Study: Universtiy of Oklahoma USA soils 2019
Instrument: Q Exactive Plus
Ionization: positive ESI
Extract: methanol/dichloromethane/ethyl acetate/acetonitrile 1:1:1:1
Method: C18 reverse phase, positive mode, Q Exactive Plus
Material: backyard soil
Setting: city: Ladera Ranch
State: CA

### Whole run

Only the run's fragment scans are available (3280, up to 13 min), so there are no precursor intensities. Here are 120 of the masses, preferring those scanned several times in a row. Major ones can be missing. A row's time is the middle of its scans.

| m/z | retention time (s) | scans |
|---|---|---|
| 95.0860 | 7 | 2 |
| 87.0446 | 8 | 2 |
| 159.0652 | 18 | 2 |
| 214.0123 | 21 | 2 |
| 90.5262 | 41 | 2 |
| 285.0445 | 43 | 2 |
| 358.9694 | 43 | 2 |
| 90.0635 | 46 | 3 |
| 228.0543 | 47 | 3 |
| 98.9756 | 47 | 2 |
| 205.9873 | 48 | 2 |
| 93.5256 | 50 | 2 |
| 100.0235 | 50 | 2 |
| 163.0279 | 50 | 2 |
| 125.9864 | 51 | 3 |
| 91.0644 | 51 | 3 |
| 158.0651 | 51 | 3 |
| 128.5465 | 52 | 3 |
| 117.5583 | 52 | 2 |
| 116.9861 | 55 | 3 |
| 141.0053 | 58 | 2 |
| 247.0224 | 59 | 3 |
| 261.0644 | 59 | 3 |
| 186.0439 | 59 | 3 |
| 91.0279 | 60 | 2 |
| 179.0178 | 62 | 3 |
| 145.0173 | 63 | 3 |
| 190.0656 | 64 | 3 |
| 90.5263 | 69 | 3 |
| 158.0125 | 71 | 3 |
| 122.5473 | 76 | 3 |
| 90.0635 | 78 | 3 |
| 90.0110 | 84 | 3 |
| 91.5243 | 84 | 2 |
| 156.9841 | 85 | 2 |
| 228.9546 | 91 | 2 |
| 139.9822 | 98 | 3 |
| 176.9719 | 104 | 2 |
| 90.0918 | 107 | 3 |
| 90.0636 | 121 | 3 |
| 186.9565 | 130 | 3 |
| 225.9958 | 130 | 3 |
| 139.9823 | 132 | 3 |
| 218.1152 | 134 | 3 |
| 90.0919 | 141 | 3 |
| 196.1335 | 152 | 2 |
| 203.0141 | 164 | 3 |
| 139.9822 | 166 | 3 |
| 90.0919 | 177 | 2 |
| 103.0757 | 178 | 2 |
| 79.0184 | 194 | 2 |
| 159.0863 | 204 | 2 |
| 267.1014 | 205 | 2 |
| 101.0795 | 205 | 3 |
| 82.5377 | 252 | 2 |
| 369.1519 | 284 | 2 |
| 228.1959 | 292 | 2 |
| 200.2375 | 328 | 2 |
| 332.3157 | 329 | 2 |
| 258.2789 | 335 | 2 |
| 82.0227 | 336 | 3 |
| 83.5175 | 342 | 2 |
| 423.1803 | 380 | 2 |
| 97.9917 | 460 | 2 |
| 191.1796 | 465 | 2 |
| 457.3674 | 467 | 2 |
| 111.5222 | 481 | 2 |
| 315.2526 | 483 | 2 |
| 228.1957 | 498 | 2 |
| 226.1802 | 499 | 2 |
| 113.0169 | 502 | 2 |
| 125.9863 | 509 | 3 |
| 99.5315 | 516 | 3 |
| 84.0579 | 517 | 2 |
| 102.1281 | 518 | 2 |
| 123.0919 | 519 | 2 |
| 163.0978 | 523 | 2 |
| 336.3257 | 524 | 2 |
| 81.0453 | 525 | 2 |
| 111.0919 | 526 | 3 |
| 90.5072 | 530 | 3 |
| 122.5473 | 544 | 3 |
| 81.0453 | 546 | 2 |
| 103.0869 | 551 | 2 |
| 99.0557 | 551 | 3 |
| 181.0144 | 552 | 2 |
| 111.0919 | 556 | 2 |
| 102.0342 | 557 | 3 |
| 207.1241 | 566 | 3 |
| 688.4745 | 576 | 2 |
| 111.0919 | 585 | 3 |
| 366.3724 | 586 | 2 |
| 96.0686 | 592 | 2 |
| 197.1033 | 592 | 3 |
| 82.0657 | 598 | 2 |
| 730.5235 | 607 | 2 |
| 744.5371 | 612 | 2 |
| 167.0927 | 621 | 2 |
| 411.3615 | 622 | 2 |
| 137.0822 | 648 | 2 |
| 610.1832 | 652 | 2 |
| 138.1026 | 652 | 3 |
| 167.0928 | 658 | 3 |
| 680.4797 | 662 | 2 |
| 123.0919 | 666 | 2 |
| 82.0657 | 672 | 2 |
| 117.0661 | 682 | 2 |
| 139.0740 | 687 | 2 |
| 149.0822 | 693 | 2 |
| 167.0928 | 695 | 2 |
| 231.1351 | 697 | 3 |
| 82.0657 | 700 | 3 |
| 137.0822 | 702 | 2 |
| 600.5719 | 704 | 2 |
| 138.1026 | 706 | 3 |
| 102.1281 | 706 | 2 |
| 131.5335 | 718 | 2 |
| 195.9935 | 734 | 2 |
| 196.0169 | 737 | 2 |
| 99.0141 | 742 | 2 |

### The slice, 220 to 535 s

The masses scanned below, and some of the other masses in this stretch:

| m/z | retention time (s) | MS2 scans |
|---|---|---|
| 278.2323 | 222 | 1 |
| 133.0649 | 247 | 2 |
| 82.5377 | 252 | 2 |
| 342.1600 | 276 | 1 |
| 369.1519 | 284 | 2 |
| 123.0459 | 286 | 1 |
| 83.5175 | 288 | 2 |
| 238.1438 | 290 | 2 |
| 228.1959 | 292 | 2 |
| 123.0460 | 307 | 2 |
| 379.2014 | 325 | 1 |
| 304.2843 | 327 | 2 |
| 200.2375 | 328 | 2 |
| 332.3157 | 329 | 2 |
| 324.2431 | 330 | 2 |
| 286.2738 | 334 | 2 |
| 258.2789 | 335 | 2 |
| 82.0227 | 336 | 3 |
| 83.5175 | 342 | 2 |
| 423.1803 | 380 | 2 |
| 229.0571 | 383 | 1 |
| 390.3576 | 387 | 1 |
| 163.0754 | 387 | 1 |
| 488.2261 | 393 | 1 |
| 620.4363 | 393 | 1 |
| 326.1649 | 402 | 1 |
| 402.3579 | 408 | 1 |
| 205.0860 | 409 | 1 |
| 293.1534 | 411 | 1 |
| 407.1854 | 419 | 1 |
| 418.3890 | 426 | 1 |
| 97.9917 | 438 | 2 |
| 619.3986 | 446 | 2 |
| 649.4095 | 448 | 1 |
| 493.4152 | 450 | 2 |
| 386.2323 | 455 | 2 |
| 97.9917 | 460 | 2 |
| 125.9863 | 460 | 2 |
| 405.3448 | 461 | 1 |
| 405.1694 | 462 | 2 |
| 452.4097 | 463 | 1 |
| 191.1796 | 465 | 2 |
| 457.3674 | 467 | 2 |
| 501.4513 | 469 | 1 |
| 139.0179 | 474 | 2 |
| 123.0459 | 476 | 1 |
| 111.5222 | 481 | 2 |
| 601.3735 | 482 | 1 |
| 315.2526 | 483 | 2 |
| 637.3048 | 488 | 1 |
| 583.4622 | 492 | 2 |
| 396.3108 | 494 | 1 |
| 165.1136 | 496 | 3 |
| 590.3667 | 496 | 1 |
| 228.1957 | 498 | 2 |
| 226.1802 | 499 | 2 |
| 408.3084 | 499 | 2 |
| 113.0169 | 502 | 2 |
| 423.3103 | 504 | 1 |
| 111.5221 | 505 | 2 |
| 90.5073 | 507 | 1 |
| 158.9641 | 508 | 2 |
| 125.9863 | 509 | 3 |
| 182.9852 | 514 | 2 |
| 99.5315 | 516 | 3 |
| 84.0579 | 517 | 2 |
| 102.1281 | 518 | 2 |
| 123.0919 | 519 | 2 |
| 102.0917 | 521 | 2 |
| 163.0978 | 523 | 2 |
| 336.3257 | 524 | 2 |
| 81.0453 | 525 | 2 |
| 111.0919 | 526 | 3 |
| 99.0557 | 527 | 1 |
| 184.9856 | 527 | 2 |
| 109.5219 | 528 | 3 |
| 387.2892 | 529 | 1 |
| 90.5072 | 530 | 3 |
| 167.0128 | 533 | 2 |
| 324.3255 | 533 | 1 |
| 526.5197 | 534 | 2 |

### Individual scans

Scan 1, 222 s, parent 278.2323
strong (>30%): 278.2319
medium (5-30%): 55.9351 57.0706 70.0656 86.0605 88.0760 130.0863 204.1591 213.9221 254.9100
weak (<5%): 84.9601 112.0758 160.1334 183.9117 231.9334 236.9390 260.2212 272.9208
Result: Ion C14H32NO4+, likely [M+H]+ of C14H31NO4; structure open. Estimated probability 0.97.
Chance of each structure for C14H31NO4 [M+H]+:
  1-butoxy-3-[(3-butoxy-2-hydroxypropyl)amino]propan-2-ol, CCCCOCC(O)CNCC(O)COCCCC 18%
  other 82%
Fragment ions:
  57.0706: C4H9+
  70.0656: C4H8N+
  86.0605: C4H8NO+
  88.0760: C4H10NO+
  112.0758: C6H10NO+
  130.0863: C6H12NO2+
  160.1334: C8H18NO2+
  204.1591: C10H22NO3+ loss of C4H10O
  260.2212: C14H30NO3+ loss of H2O
  278.2319: C14H32NO4+ precursor

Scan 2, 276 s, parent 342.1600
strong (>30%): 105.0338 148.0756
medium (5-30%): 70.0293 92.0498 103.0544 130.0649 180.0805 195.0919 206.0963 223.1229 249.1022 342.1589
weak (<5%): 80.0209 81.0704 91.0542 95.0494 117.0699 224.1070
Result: Tentative composition C22H20N3O+. Estimated probability 0.51.
Fragment ions:
  70.0293: C3H4NO+
  92.0498: C6H6N+
  103.0544: C8H7+
  105.0338: C7H5O+
  130.0649: C9H8N+
  148.0756: C9H10NO+
  180.0805: C13H10N+
  195.0919: C13H11N2+
  206.0963: C15H12N+
  223.1229: C15H15N2+
  249.1022: C16H13N2O+ loss of C6H7N
  342.1589: C22H20N3O+ precursor

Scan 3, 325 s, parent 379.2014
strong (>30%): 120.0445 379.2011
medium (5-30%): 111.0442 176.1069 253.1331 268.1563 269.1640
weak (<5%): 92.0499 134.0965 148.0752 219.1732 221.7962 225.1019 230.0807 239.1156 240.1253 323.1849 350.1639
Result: Ion C23H27N2O3+, likely [M+H]+ of C23H26N2O3; structure open. Estimated probability 0.82.
Fragment ions:
  111.0442: C6H7O2+
  120.0445: C7H6NO+
  134.0965: C9H12N+
  176.1069: C11H14NO+
  225.1019: C14H13N2O+
  230.0807: C13H12NO3+
  253.1331: C16H17N2O+
  268.1563: C17H20N2O+•
  269.1640: C17H21N2O+
  379.2011: C23H27N2O3+ precursor

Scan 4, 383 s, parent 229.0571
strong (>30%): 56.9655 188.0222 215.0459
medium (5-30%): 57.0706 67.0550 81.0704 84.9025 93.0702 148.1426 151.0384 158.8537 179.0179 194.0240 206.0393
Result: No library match. No formula scored well. By mass alone: 93.0702 C7H9+, 81.0704 C6H9+.

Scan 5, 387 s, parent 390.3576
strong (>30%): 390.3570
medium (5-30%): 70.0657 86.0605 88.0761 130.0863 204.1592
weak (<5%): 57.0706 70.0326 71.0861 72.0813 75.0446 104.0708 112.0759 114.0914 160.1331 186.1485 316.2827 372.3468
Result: The ion is C22H48NO4+. Estimated probability 0.99.
Fragment ions:
  57.0706: C4H9+
  70.0657: C4H8N+
  71.0861: C5H11+
  72.0813: C4H10N+
  75.0446: C3H7O2+
  86.0605: C4H8NO+
  88.0761: C4H10NO+
  104.0708: C4H10NO2+
  112.0759: C6H10NO+
  114.0914: C6H12NO+
  130.0863: C6H12NO2+
  160.1331: C8H18NO2+
  186.1485: C10H20NO2+
  204.1592: C10H22NO3+
  372.3468: C22H46NO3+ loss of H2O
  390.3570: C22H48NO4+ precursor

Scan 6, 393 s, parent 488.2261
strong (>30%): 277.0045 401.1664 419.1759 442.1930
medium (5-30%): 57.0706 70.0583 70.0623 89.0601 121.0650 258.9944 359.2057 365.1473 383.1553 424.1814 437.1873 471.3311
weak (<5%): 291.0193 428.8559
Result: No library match. No formula scored well. By mass alone: 121.0650 C8H9O+, 89.0601 C4H9O2+, 57.0706 C4H9+.

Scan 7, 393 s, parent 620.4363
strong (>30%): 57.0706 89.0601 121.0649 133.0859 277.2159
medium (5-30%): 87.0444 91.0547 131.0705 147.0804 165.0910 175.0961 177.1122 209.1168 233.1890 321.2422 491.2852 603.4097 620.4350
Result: Level 3: related to the [M+NH4]+ ion of Nonoxynol-9, CCCCCCCCCc1ccc(OCCOCCOCCOCCOCCOCCOCCOCCOCCO)cc1, with -CH2 (-14.0157 Da). Likely C32H58O10, observed as [M+NH4]+. Reads as one CH2 fewer (demethylated form or lower homolog). The scaffold is a hypothesis.
Fragment ions:
  57.0706: C4H9+
  87.0444: C4H7O2+
  89.0601: C4H9O2+
  91.0547: C7H7+
  121.0649: C8H9O+
  131.0705: C6H11O3+
  133.0859: C6H13O3+
  147.0804: C10H11O+
  165.0910: C10H13O2+
  175.0961: C8H15O4+
  177.1122: C8H17O4+
  209.1168: C12H17O3+
  277.2159: C18H29O2+
  321.2422: C20H33O3+
  491.2852: C24H43O10+
  603.4097: C32H59O10+ loss of NH3
  620.4350: C32H62NO10+ precursor

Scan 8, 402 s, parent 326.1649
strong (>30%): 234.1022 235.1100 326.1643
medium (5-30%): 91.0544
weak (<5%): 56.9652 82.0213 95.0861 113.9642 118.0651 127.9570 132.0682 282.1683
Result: Tentative composition C22H20N3+. Estimated probability 0.78.
Fragment ions:
  91.0544: C7H7+
  234.1022: C15H12N3+ loss of C7H8
  235.1100: C15H13N3+•
  326.1643: C22H20N3+ precursor

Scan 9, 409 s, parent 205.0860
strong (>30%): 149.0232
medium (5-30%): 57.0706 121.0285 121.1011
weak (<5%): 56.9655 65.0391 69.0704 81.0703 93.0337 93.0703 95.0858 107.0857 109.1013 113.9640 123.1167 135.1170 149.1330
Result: The ion is C12H13O3+. Estimated probability 1.00.
Fragment ions:
  57.0706: C4H9+
  81.0703: C6H9+
  121.0285: C7H5O2+ loss of C5H8O
  121.1011: C9H13+ loss of C3O3
  149.0232: C8H5O3+ loss of C4H8

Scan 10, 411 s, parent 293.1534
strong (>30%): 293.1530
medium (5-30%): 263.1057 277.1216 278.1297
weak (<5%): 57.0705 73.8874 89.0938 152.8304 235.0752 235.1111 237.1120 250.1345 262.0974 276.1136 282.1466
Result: Tentative composition C20H21O2+. Estimated probability 0.75.
Fragment ions:
  57.0705: C4H9+
  235.0752: C16H11O2+ loss of C4H10
  235.1111: C17H15O+ loss of C3H6O
  277.1216: C19H17O2+ loss of CH4
  278.1297: C19H18O2+•
  293.1530: C20H21O2+ precursor

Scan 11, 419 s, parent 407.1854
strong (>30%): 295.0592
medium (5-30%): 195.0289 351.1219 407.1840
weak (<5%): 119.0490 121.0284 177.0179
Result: Ion C25H27O5+, likely [M+H]+ of C25H26O5; structure open. Estimated probability 1.00. Class: Isoflavonoids.
Fragment ions:
  195.0289: C9H7O5+
  295.0592: C17H11O5+
  351.1219: C21H19O5+ loss of C4H8
  407.1840: C25H27O5+ precursor

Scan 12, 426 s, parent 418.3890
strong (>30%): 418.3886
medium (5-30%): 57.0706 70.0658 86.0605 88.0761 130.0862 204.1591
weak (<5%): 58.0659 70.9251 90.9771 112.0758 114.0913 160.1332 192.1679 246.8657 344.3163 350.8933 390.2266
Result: Ion C24H52NO4+, likely [M+H]+ of C24H51NO4; structure open. Estimated probability 0.97. Class: Organooxygen compounds.
Fragment ions:
  57.0706: C4H9+
  58.0659: C3H8N+
  70.0658: C4H8N+
  86.0605: C4H8NO+
  88.0761: C4H10NO+
  112.0758: C6H10NO+
  114.0913: C6H12NO+
  130.0862: C6H12NO2+
  160.1332: C8H18NO2+
  204.1591: C10H22NO3+
  344.3163: C20H42NO3+ loss of C4H10O
  418.3886: C24H52NO4+ precursor

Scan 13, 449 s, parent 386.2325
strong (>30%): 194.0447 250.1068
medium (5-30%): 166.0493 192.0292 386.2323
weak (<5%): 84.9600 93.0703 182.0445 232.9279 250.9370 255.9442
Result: Ion C23H32NO4+, likely [M+H]+ of C23H31NO4; structure open. Estimated probability 0.72.
Fragment ions:
  166.0493: C8H8NO3+
  192.0292: C9H6NO4+
  194.0447: C9H8NO4+
  250.1068: C13H16NO4+
  386.2323: C23H32NO4+ precursor

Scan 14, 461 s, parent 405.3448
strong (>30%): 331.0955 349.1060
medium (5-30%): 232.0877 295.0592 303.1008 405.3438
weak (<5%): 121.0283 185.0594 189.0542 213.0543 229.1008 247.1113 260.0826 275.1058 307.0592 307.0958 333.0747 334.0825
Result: The ion is C23H46N2NaO2+. This ion alone may not settle the call. Some main peaks are unassigned, so the spectrum may be mixed.

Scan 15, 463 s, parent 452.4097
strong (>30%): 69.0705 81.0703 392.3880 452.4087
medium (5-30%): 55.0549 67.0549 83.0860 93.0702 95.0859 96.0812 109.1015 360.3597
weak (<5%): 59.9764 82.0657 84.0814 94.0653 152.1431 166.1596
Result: Ion C28H54NO3+, likely [M+H]+ of C28H53NO3; structure open. Estimated probability 0.71.
Fragment ions:
  55.0549: C4H7+
  67.0549: C5H7+
  69.0705: C5H9+
  81.0703: C6H9+
  82.0657: C5H8N+
  83.0860: C6H11+
  93.0702: C7H9+
  95.0859: C7H11+
  96.0812: C6H10N+
  109.1015: C8H13+
  392.3880: C26H50NO+ loss of C2H4O2
  452.4087: C28H54NO3+ precursor

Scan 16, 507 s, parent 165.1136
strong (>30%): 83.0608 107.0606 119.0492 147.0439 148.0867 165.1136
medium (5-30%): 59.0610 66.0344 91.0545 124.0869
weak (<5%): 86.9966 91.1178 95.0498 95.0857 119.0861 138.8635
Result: The ion is C8H13N4+. Estimated probability 1.00.
Fragment ions:
  59.0610: C2H7N2+
  66.0344: C4H4N+ loss of C4H9N3
  83.0608: C4H7N2+ loss of C4H6N2
  107.0606: C6H7N2+ loss of C2H6N2
  124.0869: C6H10N3+ loss of C2H3N
  148.0867: C8H10N3+ loss of NH3
  165.1136: C8H13N4+ precursor

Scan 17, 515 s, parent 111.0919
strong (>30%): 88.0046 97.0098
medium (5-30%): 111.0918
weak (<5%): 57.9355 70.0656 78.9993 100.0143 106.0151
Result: The ion is C6H11N2+. This scan alone may not settle the call. Some main peaks are unassigned, so the spectrum may be mixed.

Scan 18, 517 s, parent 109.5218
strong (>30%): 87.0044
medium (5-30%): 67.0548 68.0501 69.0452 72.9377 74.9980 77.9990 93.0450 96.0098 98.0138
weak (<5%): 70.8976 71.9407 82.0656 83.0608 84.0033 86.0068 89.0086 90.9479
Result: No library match. No formula scored well.

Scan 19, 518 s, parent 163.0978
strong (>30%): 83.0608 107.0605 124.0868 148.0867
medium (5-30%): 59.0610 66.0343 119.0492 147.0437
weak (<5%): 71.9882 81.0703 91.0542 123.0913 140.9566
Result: The ion is C8H11N4+. Estimated probability 0.97.
Fragment ions:
  59.0610: C2H7N2+
  66.0343: C4H4N+ loss of C4H7N3
  83.0608: C4H7N2+ loss of C4H4N2
  107.0605: C6H7N2+ loss of C2H4N2
  124.0868: C6H10N3+ loss of C2HN

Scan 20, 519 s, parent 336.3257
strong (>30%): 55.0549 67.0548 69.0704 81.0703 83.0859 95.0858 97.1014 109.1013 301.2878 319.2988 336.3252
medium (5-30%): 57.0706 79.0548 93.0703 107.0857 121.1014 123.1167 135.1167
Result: A weak lead: FA 22:2 amide, C22H41NO, [M+H]+. Estimated probability 0.53.
Fragment ions:
  55.0549: C4H7+
  57.0706: C4H9+
  67.0548: C5H7+
  69.0704: C5H9+
  79.0548: C6H7+
  81.0703: C6H9+
  83.0859: C6H11+
  93.0703: C7H9+
  95.0858: C7H11+
  97.1014: C7H13+
  107.0857: C8H11+
  109.1013: C8H13+
  121.1014: C9H13+
  123.1167: C9H15+
  135.1167: C10H15+
  319.2988: C22H39O+ loss of NH3
  336.3252: C22H42NO+ precursor

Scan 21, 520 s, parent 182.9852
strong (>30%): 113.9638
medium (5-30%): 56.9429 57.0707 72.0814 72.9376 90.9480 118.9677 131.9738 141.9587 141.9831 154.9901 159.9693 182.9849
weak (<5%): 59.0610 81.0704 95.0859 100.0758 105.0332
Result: Reads as inorganic or metal-containing ion. Estimated probability 0.80.

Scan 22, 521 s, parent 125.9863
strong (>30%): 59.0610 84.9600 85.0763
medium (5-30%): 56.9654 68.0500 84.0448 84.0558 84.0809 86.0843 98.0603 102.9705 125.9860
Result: Reads as inorganic or metal-containing ion. This scan alone may not settle the call. Estimated probability 0.76.

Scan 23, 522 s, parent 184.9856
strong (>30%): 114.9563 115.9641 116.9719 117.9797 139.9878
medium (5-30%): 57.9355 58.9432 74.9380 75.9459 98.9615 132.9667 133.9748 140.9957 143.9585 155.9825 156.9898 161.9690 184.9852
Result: Reads as inorganic or metal-containing ion. Estimated probability 0.80.

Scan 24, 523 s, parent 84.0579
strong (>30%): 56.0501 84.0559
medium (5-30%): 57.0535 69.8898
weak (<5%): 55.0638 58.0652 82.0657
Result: Ion C3H6N3+, likely [M+H]+ of C3H5N3; structure open.

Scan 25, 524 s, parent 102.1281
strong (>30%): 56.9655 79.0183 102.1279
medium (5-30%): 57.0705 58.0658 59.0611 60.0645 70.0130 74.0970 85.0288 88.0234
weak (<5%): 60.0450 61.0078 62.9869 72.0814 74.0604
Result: Tentative composition C6H16N+. Some main peaks are unassigned, so the spectrum may be mixed.

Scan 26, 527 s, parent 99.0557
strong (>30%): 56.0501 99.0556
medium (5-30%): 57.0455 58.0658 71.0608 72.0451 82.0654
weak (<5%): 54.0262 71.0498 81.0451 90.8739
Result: Ion C4H7N2O+, likely [M+H]+ of C4H6N2O; structure open. Estimated probability 0.89.
Fragment ions:
  56.0501: C3H6N+ loss of HNCO
  57.0455: C2H5N2+ loss of C2H2O
  71.0608: C3H7N2+ loss of CO
  72.0451: C3H6NO+ loss of HCN
  81.0451: C4H5N2+ loss of H2O
  99.0556: C4H7N2O+ precursor

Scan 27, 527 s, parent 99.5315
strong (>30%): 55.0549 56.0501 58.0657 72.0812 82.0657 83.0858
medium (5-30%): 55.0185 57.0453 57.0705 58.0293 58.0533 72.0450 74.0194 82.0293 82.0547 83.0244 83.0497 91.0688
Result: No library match. No formula scored well.

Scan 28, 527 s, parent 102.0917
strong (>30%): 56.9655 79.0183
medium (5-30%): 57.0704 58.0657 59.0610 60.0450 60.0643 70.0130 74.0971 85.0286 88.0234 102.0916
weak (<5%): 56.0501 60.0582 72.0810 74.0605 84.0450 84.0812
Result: The ion is C5H12NO+. Possibly formed in the source. Some main peaks are unassigned, so the spectrum may be mixed.

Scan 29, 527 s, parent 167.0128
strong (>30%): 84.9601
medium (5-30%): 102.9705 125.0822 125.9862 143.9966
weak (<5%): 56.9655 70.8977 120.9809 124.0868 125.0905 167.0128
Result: Reads as inorganic or metal-containing ion. Estimated probability 0.80.

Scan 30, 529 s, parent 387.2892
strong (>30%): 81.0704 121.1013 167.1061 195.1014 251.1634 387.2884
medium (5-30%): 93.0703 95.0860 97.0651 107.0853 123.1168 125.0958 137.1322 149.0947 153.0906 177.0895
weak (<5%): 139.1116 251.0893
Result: Ion C25H39O3+, likely [M+H]+ of C25H38O3; structure open. Estimated probability 0.76.
Chance of each structure for C25H38O3 [M+H]+:
  CC(C)CC(CC1=CCC2CC1C2(C)C)C1C(=O)C(C)(C)C(=O)C(C)(C)C1=O 11%
  CC(C)CC1CC2(CC3CC(C2)C3(C)C)OC2=C1C(=O)C(C)(C)C(=O)C2(C)C 7%
  C=CC1(CCC=C(C)C)CC(CC(C)C)C2=C(O1)C(C)(C)C(=O)C(C)(C)C2=O 6%
  CC(C)=CCCC1=CCC2(C(=O)C(C)(C)C(=O)C(C)(C)C2=O)C(CC(C)C)C1 4%
  CC(C)CC1C2=C(OC3(C)C=CC(C(C)C)CC13)C(C)(C)C(=O)C(C)(C)C2=O 3%
  other 69%
Fragment ions:
  81.0704: C6H9+
  93.0703: C7H9+
  95.0860: C7H11+
  97.0651: C6H9O+
  107.0853: C8H11+
  121.1013: C9H13+
  123.1168: C9H15+
  125.0958: C8H13O+
  137.1322: C10H17+
  139.1116: C9H15O+
  153.0906: C9H13O2+
  167.1061: C10H15O2+
  195.1014: C11H15O3+
  251.1634: C15H23O3+
  387.2884: C25H39O3+ precursor

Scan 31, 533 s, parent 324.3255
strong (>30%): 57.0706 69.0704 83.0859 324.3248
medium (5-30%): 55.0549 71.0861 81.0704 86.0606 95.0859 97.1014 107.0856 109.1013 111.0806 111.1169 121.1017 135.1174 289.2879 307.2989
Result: Likely the lipid FA 21:1 amide (C21H41NO, [M+H]+). Estimated probability 0.74.
Fragment ions:
  55.0549: C4H7+
  57.0706: C4H9+
  69.0704: C5H9+
  71.0861: C5H11+
  81.0704: C6H9+
  83.0859: C6H11+
  86.0606: C4H8NO+
  95.0859: C7H11+
  97.1014: C7H13+
  107.0856: C8H11+
  109.1013: C8H13+
  111.0806: C7H11O+
  111.1169: C8H15+
  121.1017: C9H13+
  135.1174: C10H15+
  289.2879: C21H37+ loss of H2O + NH3
  307.2989: C21H39O+ loss of NH3
  324.3248: C21H42NO+ precursor

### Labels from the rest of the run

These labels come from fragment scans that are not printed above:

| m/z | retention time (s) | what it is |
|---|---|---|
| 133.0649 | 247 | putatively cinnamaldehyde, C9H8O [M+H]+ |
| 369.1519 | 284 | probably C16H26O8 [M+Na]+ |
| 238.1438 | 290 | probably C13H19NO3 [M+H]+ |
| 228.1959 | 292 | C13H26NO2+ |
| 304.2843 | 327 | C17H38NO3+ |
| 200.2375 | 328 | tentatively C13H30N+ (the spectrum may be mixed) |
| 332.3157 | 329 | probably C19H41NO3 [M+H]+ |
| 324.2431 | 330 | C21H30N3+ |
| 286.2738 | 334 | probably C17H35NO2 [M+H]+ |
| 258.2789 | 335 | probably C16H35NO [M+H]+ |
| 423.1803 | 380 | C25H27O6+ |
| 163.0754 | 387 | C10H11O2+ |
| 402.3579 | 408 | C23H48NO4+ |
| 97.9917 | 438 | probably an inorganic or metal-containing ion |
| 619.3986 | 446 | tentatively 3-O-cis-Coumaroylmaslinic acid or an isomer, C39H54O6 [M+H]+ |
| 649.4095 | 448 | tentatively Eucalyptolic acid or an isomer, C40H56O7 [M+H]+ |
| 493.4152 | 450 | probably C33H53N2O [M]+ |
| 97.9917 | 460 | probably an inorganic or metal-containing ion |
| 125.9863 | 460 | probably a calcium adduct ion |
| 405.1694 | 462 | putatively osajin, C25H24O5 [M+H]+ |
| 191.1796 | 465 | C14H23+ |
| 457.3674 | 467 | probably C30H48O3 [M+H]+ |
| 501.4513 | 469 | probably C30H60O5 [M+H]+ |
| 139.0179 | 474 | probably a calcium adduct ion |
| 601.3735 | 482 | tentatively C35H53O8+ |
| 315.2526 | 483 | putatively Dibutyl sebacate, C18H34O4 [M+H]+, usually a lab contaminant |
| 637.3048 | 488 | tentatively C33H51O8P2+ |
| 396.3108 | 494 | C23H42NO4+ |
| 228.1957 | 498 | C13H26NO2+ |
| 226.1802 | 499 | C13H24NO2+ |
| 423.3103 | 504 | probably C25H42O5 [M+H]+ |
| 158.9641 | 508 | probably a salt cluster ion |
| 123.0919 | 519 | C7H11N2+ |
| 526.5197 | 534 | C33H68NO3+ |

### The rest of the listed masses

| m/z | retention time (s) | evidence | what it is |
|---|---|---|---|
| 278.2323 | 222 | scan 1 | probably C14H31NO4 [M+H]+ |
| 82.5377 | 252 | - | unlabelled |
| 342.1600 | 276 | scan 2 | tentatively C22H20N3O+ |
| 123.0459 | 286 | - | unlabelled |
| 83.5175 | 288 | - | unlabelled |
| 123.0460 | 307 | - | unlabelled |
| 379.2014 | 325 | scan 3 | probably C23H26N2O3 [M+H]+ |
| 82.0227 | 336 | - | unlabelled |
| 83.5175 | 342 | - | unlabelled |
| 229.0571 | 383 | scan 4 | unlabelled |
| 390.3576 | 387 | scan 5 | C22H48NO4+ |
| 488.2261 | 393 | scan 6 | unlabelled |
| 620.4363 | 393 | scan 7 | probably C32H58O10 [M+NH4]+ |
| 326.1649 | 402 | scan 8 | tentatively C22H20N3+ |
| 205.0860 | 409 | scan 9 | C12H13O3+ |
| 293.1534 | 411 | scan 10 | tentatively C20H21O2+ |
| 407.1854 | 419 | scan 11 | probably C25H26O5 [M+H]+ |
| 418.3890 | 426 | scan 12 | probably C24H51NO4 [M+H]+ |
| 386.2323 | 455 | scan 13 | probably C23H31NO4 [M+H]+ |
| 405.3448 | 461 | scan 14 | probably C23H46N2NaO2+ (the spectrum may be mixed) |
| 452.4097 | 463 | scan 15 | probably C28H53NO3 [M+H]+ |
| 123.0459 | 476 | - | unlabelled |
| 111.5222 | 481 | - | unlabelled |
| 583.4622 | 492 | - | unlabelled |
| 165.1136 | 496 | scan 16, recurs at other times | C8H13N4+ (perhaps background, or a peak's tail) |
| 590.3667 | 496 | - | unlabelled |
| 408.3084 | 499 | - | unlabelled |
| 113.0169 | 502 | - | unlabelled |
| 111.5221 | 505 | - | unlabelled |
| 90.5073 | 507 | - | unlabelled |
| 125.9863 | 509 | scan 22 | probably an inorganic or metal-containing ion |
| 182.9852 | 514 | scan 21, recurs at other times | probably an inorganic or metal-containing ion (perhaps background, or a peak's tail) |
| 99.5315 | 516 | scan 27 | unlabelled |
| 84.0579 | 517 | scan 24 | probably C3H5N3 [M+H]+ |
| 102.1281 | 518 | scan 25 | tentatively C6H16N+ (the spectrum may be mixed) |
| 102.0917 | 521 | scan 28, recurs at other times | probably C5H12NO+ (the spectrum may be mixed) (perhaps background, or a peak's tail) |
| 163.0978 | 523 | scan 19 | C8H11N4+ |
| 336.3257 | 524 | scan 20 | tentatively FA 22:2 amide, C22H41NO [M+H]+, usually a lab contaminant |
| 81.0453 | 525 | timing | probably [M+H-H2O]+ of the molecule that gives 99.0557 (C4H6N2O) |
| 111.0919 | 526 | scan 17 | probably C6H11N2+ (the spectrum may be mixed) |
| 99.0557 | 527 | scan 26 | probably C4H6N2O [M+H]+ |
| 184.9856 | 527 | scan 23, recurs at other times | probably an inorganic or metal-containing ion (perhaps background, or a peak's tail) |
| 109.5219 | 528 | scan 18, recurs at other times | unlabelled (perhaps background, or a peak's tail) |
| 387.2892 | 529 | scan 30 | probably C25H38O3 [M+H]+ |
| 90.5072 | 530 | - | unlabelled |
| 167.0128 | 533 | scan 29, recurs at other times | probably an inorganic or metal-containing ion (perhaps background, or a peak's tail) |
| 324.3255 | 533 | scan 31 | likely FA 21:1 amide, C21H41NO [M+H]+ |

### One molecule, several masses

- At 527 s, 2 masses probably come from one molecule, C4H6N2O: 99.0557 [M+H]+ and 81.0453 [M+H-H2O]+.